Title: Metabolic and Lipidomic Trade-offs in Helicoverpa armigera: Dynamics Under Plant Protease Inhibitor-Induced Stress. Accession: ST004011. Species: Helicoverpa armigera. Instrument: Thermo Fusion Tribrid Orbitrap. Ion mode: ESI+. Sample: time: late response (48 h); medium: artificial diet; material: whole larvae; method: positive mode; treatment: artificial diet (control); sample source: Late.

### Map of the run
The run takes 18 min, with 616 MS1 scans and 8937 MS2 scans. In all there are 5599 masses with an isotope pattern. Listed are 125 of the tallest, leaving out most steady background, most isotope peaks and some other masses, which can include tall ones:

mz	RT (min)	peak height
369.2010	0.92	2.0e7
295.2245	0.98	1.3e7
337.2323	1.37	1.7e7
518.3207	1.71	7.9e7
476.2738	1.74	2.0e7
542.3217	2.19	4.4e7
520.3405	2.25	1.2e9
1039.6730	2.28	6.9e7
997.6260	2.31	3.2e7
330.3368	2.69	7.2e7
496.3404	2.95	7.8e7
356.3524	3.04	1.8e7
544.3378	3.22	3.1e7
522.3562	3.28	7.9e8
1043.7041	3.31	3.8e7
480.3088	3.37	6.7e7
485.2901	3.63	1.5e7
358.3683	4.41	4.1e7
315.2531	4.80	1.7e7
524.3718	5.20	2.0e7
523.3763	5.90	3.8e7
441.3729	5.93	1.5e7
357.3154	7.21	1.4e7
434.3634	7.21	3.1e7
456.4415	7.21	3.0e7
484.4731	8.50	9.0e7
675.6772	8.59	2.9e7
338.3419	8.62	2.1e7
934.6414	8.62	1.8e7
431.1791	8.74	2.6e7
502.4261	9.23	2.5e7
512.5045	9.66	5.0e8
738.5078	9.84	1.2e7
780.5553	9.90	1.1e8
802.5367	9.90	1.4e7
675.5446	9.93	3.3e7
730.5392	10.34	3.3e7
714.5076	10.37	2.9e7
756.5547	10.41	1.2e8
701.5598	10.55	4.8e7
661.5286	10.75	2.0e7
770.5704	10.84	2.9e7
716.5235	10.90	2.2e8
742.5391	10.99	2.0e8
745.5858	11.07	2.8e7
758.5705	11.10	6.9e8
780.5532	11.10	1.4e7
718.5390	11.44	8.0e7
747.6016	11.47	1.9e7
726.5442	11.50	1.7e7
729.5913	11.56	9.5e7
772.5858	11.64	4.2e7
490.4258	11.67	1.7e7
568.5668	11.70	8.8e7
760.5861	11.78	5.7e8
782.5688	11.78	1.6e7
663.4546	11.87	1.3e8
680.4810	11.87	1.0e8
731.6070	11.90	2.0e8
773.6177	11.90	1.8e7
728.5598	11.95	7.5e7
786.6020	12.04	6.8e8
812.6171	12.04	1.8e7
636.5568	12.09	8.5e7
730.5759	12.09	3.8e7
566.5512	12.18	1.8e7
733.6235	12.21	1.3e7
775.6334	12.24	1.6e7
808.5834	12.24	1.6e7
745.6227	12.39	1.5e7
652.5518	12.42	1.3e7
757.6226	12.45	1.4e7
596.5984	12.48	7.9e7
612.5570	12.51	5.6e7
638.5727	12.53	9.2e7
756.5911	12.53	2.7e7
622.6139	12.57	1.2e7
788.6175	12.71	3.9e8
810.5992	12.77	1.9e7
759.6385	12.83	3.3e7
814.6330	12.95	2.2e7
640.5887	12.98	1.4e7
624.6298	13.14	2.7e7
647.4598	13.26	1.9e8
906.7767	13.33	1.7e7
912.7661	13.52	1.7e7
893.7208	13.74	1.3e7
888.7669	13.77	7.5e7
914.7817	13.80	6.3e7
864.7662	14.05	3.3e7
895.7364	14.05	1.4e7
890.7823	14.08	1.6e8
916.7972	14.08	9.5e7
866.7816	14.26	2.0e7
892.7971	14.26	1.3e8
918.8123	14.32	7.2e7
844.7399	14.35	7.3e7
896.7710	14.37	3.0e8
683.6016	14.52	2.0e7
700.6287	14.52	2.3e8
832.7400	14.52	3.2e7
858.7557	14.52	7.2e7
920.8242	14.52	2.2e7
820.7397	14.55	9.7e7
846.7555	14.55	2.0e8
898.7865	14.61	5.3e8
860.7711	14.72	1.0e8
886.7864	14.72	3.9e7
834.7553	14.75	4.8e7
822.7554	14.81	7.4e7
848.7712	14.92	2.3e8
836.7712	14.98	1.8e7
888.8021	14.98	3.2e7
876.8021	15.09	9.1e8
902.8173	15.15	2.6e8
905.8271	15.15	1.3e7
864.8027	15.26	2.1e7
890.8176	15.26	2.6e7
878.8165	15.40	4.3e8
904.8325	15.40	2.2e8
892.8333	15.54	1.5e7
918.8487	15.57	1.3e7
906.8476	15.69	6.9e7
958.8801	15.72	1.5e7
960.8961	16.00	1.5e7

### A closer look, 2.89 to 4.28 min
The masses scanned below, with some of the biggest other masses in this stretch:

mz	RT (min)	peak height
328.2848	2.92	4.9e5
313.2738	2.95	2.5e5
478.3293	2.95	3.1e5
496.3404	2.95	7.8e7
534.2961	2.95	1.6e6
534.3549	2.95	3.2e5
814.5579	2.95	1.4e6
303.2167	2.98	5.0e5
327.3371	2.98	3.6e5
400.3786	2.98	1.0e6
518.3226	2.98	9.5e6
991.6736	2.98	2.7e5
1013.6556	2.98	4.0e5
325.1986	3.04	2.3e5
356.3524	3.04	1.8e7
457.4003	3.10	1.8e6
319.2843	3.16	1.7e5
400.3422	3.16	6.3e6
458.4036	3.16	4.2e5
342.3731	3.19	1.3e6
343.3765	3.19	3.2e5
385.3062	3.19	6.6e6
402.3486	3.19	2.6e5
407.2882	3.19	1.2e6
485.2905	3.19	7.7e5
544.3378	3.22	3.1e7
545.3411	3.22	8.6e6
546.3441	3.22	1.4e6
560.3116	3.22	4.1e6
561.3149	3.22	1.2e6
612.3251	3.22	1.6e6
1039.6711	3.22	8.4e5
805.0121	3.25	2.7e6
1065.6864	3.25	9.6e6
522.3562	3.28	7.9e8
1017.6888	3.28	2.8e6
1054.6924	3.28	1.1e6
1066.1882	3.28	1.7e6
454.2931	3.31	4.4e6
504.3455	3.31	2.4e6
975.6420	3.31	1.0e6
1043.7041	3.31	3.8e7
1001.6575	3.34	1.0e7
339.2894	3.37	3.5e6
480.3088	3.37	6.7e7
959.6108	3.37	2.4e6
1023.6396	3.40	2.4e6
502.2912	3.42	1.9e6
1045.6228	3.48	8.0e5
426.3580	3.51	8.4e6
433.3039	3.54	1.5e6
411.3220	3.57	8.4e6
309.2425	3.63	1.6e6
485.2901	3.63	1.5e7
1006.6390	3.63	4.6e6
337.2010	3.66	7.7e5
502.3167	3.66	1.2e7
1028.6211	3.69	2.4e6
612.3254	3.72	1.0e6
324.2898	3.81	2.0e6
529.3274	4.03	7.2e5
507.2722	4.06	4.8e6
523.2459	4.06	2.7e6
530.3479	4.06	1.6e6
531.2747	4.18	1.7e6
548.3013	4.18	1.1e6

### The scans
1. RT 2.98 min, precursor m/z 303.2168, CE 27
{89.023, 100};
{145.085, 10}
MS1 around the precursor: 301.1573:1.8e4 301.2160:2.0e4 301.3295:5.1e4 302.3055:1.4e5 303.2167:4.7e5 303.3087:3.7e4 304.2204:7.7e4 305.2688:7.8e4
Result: Composition C16H31O5+; not identified further. Estimated probability 0.94.
Annotated peaks:
m/z 89.023 C3H5O3+
m/z 145.085 C7H13O3+

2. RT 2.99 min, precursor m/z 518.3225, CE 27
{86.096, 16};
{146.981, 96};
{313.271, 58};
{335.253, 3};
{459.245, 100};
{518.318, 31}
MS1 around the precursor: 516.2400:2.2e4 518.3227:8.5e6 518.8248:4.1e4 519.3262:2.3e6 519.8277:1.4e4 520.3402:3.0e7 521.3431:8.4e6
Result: Composition C24H50NNaO7P+; not identified further. Estimated probability 1.00.
Annotated peaks:
m/z 86.096 C5H12N+
m/z 146.981 C2H5NaO4P+
m/z 313.271 C19H37O3+
m/z 459.245 C21H41NaO7P+ (loss of C3H9N)
m/z 518.318 precursor

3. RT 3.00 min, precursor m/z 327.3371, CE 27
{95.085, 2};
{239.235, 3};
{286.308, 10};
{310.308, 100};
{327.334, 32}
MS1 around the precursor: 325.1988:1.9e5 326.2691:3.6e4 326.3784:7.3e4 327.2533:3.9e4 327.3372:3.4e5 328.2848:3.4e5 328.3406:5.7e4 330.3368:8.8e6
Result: C20H43N2O+; most likely C20H42N2O as [M+H]+. No structure assigned. Estimated probability 0.90.
Annotated peaks:
m/z 286.308 C18H40NO+ (loss of C2H3N)
m/z 310.308 C20H40NO+ (loss of NH3)
m/z 327.334 precursor
Candidates for C20H42N2O [M+H]+, with the chance of each:
NCCCCCCCCCCCCCCCCCCCC(N)=O (in silico) 0.15
N-(2-aminoethyl)octadecanamide, CCCCCCCCCCCCCCCCCC(=O)NCCN 0.06
something else 0.79

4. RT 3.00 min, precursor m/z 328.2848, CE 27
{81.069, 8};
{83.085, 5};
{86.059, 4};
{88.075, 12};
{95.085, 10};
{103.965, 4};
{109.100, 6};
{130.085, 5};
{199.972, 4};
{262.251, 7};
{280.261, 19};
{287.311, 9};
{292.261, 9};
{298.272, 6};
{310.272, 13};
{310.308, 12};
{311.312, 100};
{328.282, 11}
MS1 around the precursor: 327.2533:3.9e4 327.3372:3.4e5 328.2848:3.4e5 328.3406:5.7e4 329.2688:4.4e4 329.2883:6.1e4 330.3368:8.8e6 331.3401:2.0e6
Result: Best ion formula, uncertain: C19H38NO3+. Some main peaks are unassigned, so the spectrum may be mixed.

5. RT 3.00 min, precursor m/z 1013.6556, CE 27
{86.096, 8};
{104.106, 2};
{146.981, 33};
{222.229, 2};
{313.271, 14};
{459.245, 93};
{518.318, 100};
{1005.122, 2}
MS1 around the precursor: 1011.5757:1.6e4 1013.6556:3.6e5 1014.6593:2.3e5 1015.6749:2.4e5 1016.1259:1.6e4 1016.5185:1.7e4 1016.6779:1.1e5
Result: Elutes with scan 2, and together they fit one molecule, C24H50NO7P, as [M+Na]+ there and [2M+Na]+ here. The ion is then C48H100N2NaO14P2+.
Annotated peaks:
m/z 86.096 C5H12N+
m/z 146.981 C2H5NaO4P+
m/z 518.318 C24H50NNaO7P+

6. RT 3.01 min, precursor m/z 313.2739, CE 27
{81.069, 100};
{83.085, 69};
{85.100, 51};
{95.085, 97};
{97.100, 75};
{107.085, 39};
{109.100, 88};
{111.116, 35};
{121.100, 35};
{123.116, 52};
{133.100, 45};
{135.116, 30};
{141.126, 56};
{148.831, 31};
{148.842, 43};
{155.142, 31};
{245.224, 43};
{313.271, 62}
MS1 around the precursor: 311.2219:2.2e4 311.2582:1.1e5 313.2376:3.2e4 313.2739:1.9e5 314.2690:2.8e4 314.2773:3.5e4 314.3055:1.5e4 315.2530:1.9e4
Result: Composition C19H37O3+; not identified further. Estimated probability 0.99. Likely class: Fatty Acyls.
Annotated peaks:
m/z 81.069 C6H9+
m/z 83.085 C6H11+
m/z 85.100 C6H13+
m/z 95.085 C7H11+
m/z 97.100 C7H13+
m/z 107.085 C8H11+
m/z 109.100 C8H13+
m/z 111.116 C8H15+
m/z 121.100 C9H13+
m/z 123.116 C9H15+
m/z 133.100 C10H13+
m/z 135.116 C10H15+
m/z 141.126 C9H17O+
m/z 155.142 C10H19O+
m/z 245.224 C18H29+
m/z 313.271 precursor
Candidates for C19H36O3 [M+H]+, with the chance of each:
CCCCCCCCC1OC1CCCCCCCC(=O)OC 0.14
something else 0.86

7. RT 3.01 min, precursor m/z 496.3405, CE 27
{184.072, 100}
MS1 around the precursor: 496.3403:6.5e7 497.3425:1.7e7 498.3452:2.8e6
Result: Appears at about the same time as scan 2, and the two masses fit one molecule, C24H50NO7P, as [M+Na]+ there and [M+H]+ here. That would make the ion C24H51NO7P+.
Annotated peaks:
m/z 184.072 C5H15NO4P+

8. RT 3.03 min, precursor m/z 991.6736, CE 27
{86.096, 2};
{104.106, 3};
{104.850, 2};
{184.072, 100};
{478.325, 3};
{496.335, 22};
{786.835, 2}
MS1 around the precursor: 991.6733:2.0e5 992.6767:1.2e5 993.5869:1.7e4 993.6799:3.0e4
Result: Comes out with scan 2, and together they fit one molecule, C24H50NO7P, as [M+Na]+ there and [2M+H]+ here. So this ion is probably C48H101N2O14P2+.
Annotated peaks:
m/z 184.072 C5H15NO4P+

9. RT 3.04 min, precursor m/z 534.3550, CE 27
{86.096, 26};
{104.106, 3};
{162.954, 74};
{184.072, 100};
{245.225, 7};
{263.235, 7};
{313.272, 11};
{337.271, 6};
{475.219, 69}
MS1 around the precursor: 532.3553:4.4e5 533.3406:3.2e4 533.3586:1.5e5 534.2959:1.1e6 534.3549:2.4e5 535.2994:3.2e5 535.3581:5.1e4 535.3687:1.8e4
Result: A weak lead: LPC 19:2, C27H52NO7P, [M+H]+. The spectrum may be mixed.

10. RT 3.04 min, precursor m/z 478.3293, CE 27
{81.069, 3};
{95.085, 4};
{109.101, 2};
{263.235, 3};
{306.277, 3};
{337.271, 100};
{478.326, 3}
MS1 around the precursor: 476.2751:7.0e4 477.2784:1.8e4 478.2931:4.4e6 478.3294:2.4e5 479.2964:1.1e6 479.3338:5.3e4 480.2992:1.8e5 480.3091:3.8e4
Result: Composition C26H49KNO4+; not identified further. Another ion of the same compound would help confirm this. Estimated probability 0.94.
Annotated peaks:
m/z 337.271 C21H37O3+
m/z 478.326 precursor

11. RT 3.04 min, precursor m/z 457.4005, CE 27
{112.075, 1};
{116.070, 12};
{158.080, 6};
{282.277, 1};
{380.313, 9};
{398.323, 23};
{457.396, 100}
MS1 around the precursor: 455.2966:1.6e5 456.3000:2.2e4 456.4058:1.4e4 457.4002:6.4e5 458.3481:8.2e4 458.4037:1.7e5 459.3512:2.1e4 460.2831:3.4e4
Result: Composition C26H53N2O4+; not identified further. Estimated probability 0.99.
Annotated peaks:
m/z 116.070 C5H10NO2+
m/z 158.080 C7H12NO3+
m/z 380.313 C23H42NO3+
m/z 398.323 C23H44NO4+ (loss of C3H9N)
m/z 457.396 precursor

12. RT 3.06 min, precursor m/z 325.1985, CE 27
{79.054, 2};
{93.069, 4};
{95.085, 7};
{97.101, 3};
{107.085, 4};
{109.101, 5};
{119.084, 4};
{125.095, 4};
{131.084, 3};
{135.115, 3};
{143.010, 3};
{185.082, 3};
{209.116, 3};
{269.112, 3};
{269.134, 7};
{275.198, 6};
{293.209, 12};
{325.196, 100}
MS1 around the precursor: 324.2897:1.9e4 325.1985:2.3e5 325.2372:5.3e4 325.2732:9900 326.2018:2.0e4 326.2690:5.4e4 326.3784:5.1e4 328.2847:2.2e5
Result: C16H30NaO5+; most likely C16H30O5 as [M+Na]+. No structure assigned. Another ion of the same compound would help confirm this. Estimated probability 0.92.
Annotated peaks:
m/z 79.054 C6H7+
m/z 93.069 C7H9+
m/z 95.085 C7H11+
m/z 97.101 C7H13+
m/z 107.085 C8H11+
m/z 109.101 C8H13+
m/z 119.084 C9H11+
m/z 125.095 C8H13O+
m/z 131.084 C10H11+
m/z 135.115 C10H15+
m/z 269.134 C12H22NaO5+ (loss of C4H8)
m/z 325.196 precursor

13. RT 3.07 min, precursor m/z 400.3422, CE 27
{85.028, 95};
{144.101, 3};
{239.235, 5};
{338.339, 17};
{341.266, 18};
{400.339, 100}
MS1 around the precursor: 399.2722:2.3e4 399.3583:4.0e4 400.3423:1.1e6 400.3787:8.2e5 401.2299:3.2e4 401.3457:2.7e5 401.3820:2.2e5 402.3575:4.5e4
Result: Lipid: CAR 16:0 (C23H45NO4, [M+H]+). Branching and the place of the chain on the backbone are not determined.
Annotated peaks:
m/z 85.028 C4H5O2+
m/z 239.235 C16H31O+
m/z 338.339 C22H44NO+ (loss of CH2O3)
m/z 341.266 C20H37O4+ (loss of C3H9N)
m/z 400.339 precursor

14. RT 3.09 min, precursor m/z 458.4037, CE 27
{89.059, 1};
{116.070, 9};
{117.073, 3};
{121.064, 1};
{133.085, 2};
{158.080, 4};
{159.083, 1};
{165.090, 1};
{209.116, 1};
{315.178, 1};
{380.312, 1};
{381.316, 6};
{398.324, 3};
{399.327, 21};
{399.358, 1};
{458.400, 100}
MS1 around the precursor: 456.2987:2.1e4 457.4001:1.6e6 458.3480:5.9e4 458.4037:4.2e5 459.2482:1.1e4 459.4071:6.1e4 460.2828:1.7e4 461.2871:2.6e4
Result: Composition C26H53N2O4+; not identified further. The selected precursor is its M+1 isotope peak.

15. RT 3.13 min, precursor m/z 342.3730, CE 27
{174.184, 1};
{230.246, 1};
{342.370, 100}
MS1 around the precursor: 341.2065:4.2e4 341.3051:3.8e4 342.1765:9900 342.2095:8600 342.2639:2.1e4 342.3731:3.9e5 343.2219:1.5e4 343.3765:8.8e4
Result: Composition C22H48NO+; not identified further. Estimated probability 0.97.
Annotated peaks:
m/z 174.184 C10H24NO+
m/z 230.246 C14H32NO+
m/z 342.370 precursor

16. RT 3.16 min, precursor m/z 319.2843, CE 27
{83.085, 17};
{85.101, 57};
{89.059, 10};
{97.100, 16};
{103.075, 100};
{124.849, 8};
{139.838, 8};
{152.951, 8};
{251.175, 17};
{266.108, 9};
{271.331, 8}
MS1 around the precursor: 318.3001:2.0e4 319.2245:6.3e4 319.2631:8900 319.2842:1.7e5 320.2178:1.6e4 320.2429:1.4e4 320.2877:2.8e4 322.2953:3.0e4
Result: C18H39O4+; most likely C18H38O4 as [M+H]+. No structure assigned. Estimated probability 0.93. Likely class: Organooxygen compounds.
Annotated peaks:
m/z 83.085 C6H11+
m/z 85.101 C6H13+
m/z 97.100 C7H13+
m/z 103.075 C5H11O2+
Candidates for C18H38O4 [M+H]+, with the chance of each:
1-[2-[2-(2-methoxyethoxy)ethoxy]ethoxy]undecane, CCCCCCCCCCCOCCOCCOCCOC 0.11
something else 0.89

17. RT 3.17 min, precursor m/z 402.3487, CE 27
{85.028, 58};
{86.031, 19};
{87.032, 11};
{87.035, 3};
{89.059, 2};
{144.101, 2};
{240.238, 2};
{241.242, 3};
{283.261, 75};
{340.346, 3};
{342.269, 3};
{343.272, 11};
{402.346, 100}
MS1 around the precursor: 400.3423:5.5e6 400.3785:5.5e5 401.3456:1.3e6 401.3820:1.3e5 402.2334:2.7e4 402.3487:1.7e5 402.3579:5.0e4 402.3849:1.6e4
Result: Best ion formula, uncertain: C23H46NO4+. Estimated probability 0.89. Likely class: Fatty Acyls. The selected precursor is its M+2 isotope peak.

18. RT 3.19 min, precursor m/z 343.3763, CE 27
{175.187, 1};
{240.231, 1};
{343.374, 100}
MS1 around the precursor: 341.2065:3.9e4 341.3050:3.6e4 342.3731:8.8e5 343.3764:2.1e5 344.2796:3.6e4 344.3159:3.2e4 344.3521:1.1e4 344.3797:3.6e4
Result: Composition C22H48NO+; not identified further. The selected precursor is its M+1 isotope peak.

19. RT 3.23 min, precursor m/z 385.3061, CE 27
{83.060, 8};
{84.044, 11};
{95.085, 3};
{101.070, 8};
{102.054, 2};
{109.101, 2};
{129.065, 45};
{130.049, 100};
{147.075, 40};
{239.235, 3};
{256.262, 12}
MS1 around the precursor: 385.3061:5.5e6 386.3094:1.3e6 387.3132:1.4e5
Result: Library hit: Gln-C16:0; C21H40N2O4; [M+H]+; CCCCCCCCCCCCCCCC(=O)NC(CCC(N)=O)C(=O)O. Chain isomers are possible.
Annotated peaks:
m/z 83.060 C4H7N2+
m/z 84.044 C4H6NO+
m/z 95.085 C7H11+
m/z 101.070 C4H9N2O+
m/z 102.054 C4H8NO2+
m/z 109.101 C8H13+
m/z 129.065 C5H9N2O2+
m/z 130.049 C5H8NO3+
m/z 147.075 C5H11N2O3+
m/z 239.235 C16H31O+
m/z 256.262 C16H34NO+

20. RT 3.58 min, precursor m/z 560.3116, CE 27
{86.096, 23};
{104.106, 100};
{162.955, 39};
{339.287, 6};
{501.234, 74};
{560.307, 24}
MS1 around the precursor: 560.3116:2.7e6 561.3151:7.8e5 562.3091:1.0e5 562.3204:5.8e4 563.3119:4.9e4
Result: Likely the lipid LPC 18:1 (C26H52NO7P, [M+K]+). Estimated probability 0.87.
Annotated peaks:
m/z 86.096 C5H12N+
m/z 104.106 C5H14NO+
m/z 162.955 C2H5KO4P+
m/z 339.287 C21H39O3+
m/z 501.234 C23H43KO7P+ (loss of C3H9N)
m/z 560.307 precursor

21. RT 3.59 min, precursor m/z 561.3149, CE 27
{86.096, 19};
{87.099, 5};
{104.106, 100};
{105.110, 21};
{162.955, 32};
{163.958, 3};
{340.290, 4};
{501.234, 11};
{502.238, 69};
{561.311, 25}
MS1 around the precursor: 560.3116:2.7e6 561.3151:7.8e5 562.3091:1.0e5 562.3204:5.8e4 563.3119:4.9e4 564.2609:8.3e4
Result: Likely the lipid LPC 18:1 (C26H52NO7P, [M+K]+). The selected precursor is its M+1 isotope peak. Estimated probability 0.83.

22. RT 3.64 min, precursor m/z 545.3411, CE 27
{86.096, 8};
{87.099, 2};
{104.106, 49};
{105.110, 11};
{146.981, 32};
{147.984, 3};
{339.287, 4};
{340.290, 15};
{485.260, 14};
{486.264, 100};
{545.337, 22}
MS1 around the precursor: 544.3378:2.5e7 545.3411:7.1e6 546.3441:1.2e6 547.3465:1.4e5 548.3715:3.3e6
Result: Composition C26H52NNaO7P+; not identified further. The selected precursor is its M+1 isotope peak.

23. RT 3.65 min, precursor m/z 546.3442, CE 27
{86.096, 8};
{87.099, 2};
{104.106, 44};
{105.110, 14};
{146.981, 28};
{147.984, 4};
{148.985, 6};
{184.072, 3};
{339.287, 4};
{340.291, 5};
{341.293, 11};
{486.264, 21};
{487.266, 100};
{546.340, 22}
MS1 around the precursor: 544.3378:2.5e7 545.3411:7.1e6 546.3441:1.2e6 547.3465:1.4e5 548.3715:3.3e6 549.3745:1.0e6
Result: Best ion formula, uncertain: C26H52NNaO7P+. The selected precursor is its M+2 isotope peak.

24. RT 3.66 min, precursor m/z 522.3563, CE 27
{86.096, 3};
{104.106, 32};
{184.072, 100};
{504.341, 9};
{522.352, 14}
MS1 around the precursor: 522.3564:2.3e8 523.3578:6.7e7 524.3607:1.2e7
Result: Comes out with scan 20, and together they fit one molecule, C26H52NO7P, as [M+K]+ there and [M+H]+ here. [M+H]+ of LPC 18:1, C26H52NO7P (rule-based lipid annotation). The chain is known only by its carbons and double bonds.
Annotated peaks:
m/z 104.106 C5H14NO+
m/z 184.072 C5H15NO4P+
m/z 504.341 C26H51NO6P+ (loss of H2O)
m/z 522.352 precursor

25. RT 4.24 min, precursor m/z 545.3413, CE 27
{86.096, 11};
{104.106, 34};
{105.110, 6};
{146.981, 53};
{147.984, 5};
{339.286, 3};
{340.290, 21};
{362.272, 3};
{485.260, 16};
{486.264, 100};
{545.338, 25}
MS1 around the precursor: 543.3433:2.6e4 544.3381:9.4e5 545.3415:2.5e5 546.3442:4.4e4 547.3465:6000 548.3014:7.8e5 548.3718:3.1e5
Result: Composition C26H52NNaO7P+; not identified further. The selected precursor is its M+1 isotope peak.

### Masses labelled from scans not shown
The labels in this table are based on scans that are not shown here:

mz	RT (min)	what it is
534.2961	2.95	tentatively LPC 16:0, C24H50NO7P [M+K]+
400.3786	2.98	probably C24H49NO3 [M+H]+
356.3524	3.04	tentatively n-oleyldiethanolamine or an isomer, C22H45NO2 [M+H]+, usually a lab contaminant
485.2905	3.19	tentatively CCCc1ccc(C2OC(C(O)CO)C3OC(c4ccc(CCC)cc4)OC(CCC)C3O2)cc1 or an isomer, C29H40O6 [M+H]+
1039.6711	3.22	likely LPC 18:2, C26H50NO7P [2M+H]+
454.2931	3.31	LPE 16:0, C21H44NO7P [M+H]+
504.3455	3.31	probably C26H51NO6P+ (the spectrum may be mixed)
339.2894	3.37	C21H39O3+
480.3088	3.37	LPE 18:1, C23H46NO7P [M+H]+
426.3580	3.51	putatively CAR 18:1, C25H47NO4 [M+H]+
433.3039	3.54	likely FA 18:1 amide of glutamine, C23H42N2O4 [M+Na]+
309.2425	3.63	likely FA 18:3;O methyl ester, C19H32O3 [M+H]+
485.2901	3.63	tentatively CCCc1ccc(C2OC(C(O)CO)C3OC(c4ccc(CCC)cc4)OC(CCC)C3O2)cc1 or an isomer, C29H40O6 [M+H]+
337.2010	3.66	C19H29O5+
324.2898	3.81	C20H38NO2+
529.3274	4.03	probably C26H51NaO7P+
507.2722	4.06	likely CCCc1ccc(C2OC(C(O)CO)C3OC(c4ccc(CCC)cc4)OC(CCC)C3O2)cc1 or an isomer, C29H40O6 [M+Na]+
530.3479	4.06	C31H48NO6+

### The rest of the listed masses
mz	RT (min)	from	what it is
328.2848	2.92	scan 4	tentatively C19H38NO3+ (the spectrum may be mixed)
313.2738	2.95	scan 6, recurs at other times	C19H37O3+ (perhaps background, or a peak's tail)
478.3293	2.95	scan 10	probably C26H49KNO4+
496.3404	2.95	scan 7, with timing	probably [M+H]+ of the molecule that gives 534.2961 (tentatively LPC 16:0)
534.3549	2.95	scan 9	tentatively LPC 19:2, C27H52NO7P [M+H]+ (the spectrum may be mixed)
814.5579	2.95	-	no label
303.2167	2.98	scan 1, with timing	probably [M+H]+ of the molecule that gives 325.1986 (C16H30O5)
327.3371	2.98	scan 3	probably C20H42N2O [M+H]+
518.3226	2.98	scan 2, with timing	probably [M+Na]+ of the molecule that gives 534.2961 (tentatively LPC 16:0)
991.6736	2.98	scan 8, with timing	probably [2M+H]+ of the molecule that gives 534.2961 (tentatively LPC 16:0)
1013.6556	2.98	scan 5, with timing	probably [2M+Na]+ of the molecule that gives 534.2961 (tentatively LPC 16:0)
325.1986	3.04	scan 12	probably C16H30O5 [M+Na]+
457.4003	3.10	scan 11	C26H53N2O4+
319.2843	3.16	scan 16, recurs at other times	probably C18H38O4 [M+H]+ (perhaps background, or a peak's tail)
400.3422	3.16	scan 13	CAR 16:0, C23H45NO4 [M+H]+
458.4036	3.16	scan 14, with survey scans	probably an isotope peak of 457.4003
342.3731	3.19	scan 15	C22H48NO+
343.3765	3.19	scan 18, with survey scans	probably an isotope peak of 342.3731
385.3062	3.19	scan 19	putatively Gln-C16:0 or an isomer, C21H40N2O4 [M+H]+
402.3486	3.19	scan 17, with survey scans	probably an isotope peak of 400.3422
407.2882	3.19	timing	probably [M+Na]+ of the molecule that gives 385.3062 (putatively Gln-C16:0 or an isomer)
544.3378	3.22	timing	probably [M+Na]+ of the molecule that gives 522.3562 (LPC 18:1)
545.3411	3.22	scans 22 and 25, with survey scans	probably an isotope peak of 544.3378
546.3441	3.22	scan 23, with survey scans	probably an isotope peak of 544.3378
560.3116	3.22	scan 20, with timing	probably [M+K]+ of the molecule that gives 522.3562 (LPC 18:1)
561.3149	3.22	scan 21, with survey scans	probably an isotope peak of 560.3116
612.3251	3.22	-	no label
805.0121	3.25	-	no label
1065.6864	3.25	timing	probably [2M+Na]+ of the molecule that gives 522.3562 (LPC 18:1)
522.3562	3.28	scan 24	LPC 18:1, C26H52NO7P [M+H]+
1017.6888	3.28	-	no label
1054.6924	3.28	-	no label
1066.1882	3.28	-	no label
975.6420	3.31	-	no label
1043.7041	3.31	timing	probably [2M+H]+ of the molecule that gives 522.3562 (LPC 18:1)
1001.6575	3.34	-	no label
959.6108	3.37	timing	probably [2M+H]+ of the molecule that gives 480.3088 (LPE 18:1)
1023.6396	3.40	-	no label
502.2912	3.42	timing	probably [M+Na]+ of the molecule that gives 480.3088 (LPE 18:1)
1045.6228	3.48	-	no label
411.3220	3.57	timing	probably [M+H]+ of the molecule that gives 433.3039 (likely FA 18:1 amide of glutamine)
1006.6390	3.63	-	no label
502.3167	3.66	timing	probably [M+NH4]+ of the molecule that gives 485.2901 (C29H40O6)
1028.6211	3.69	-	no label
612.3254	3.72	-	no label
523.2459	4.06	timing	probably [M+K]+ of the molecule that gives 507.2722 (C29H40O6)
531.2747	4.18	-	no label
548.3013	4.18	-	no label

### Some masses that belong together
- At 2.95 min, 5 masses probably come from one molecule, tentatively LPC 16:0 (C24H50NO7P): 534.2961 [M+K]+, 496.3404 [M+H]+, 518.3226 [M+Na]+, 991.6736 [2M+H]+ and 1013.6556 [2M+Na]+.
- At 3.04 min, 2 masses probably come from one molecule, C16H30O5: 325.1986 [M+Na]+ and 303.2167 [M+H]+.
- At 3.19 min, 2 masses probably come from one molecule, putatively Gln-C16:0 or an isomer (C21H40N2O4): 385.3062 [M+H]+ and 407.2882 [M+Na]+.
- At 3.28 min, 5 masses probably come from one molecule, LPC 18:1 (C26H52NO7P): 522.3562 [M+H]+, 544.3378 [M+Na]+, 560.3116 [M+K]+, 1043.7041 [2M+H]+ and 1065.6864 [2M+Na]+.
- At 3.37 min, 3 masses probably come from one molecule, LPE 18:1 (C23H46NO7P): 480.3088 [M+H]+, 502.2912 [M+Na]+ and 959.6108 [2M+H]+.
- At 3.54 min, 2 masses probably come from one molecule, likely FA 18:1 amide of glutamine (C23H42N2O4): 433.3039 [M+Na]+ and 411.3220 [M+H]+.
- At 3.63 min, 2 masses probably come from one molecule, tentatively CCCc1ccc(C2OC(C(O)CO)C3OC(c4ccc(CCC)cc4)OC(CCC)C3O2)cc1 or an isomer (C29H40O6): 485.2901 [M+H]+ and 502.3167 [M+NH4]+.
- At 4.06 min, 2 masses probably come from one molecule, likely CCCc1ccc(C2OC(C(O)CO)C3OC(c4ccc(CCC)cc4)OC(CCC)C3O2)cc1 or an isomer (C29H40O6): 507.2722 [M+Na]+ and 523.2459 [M+K]+.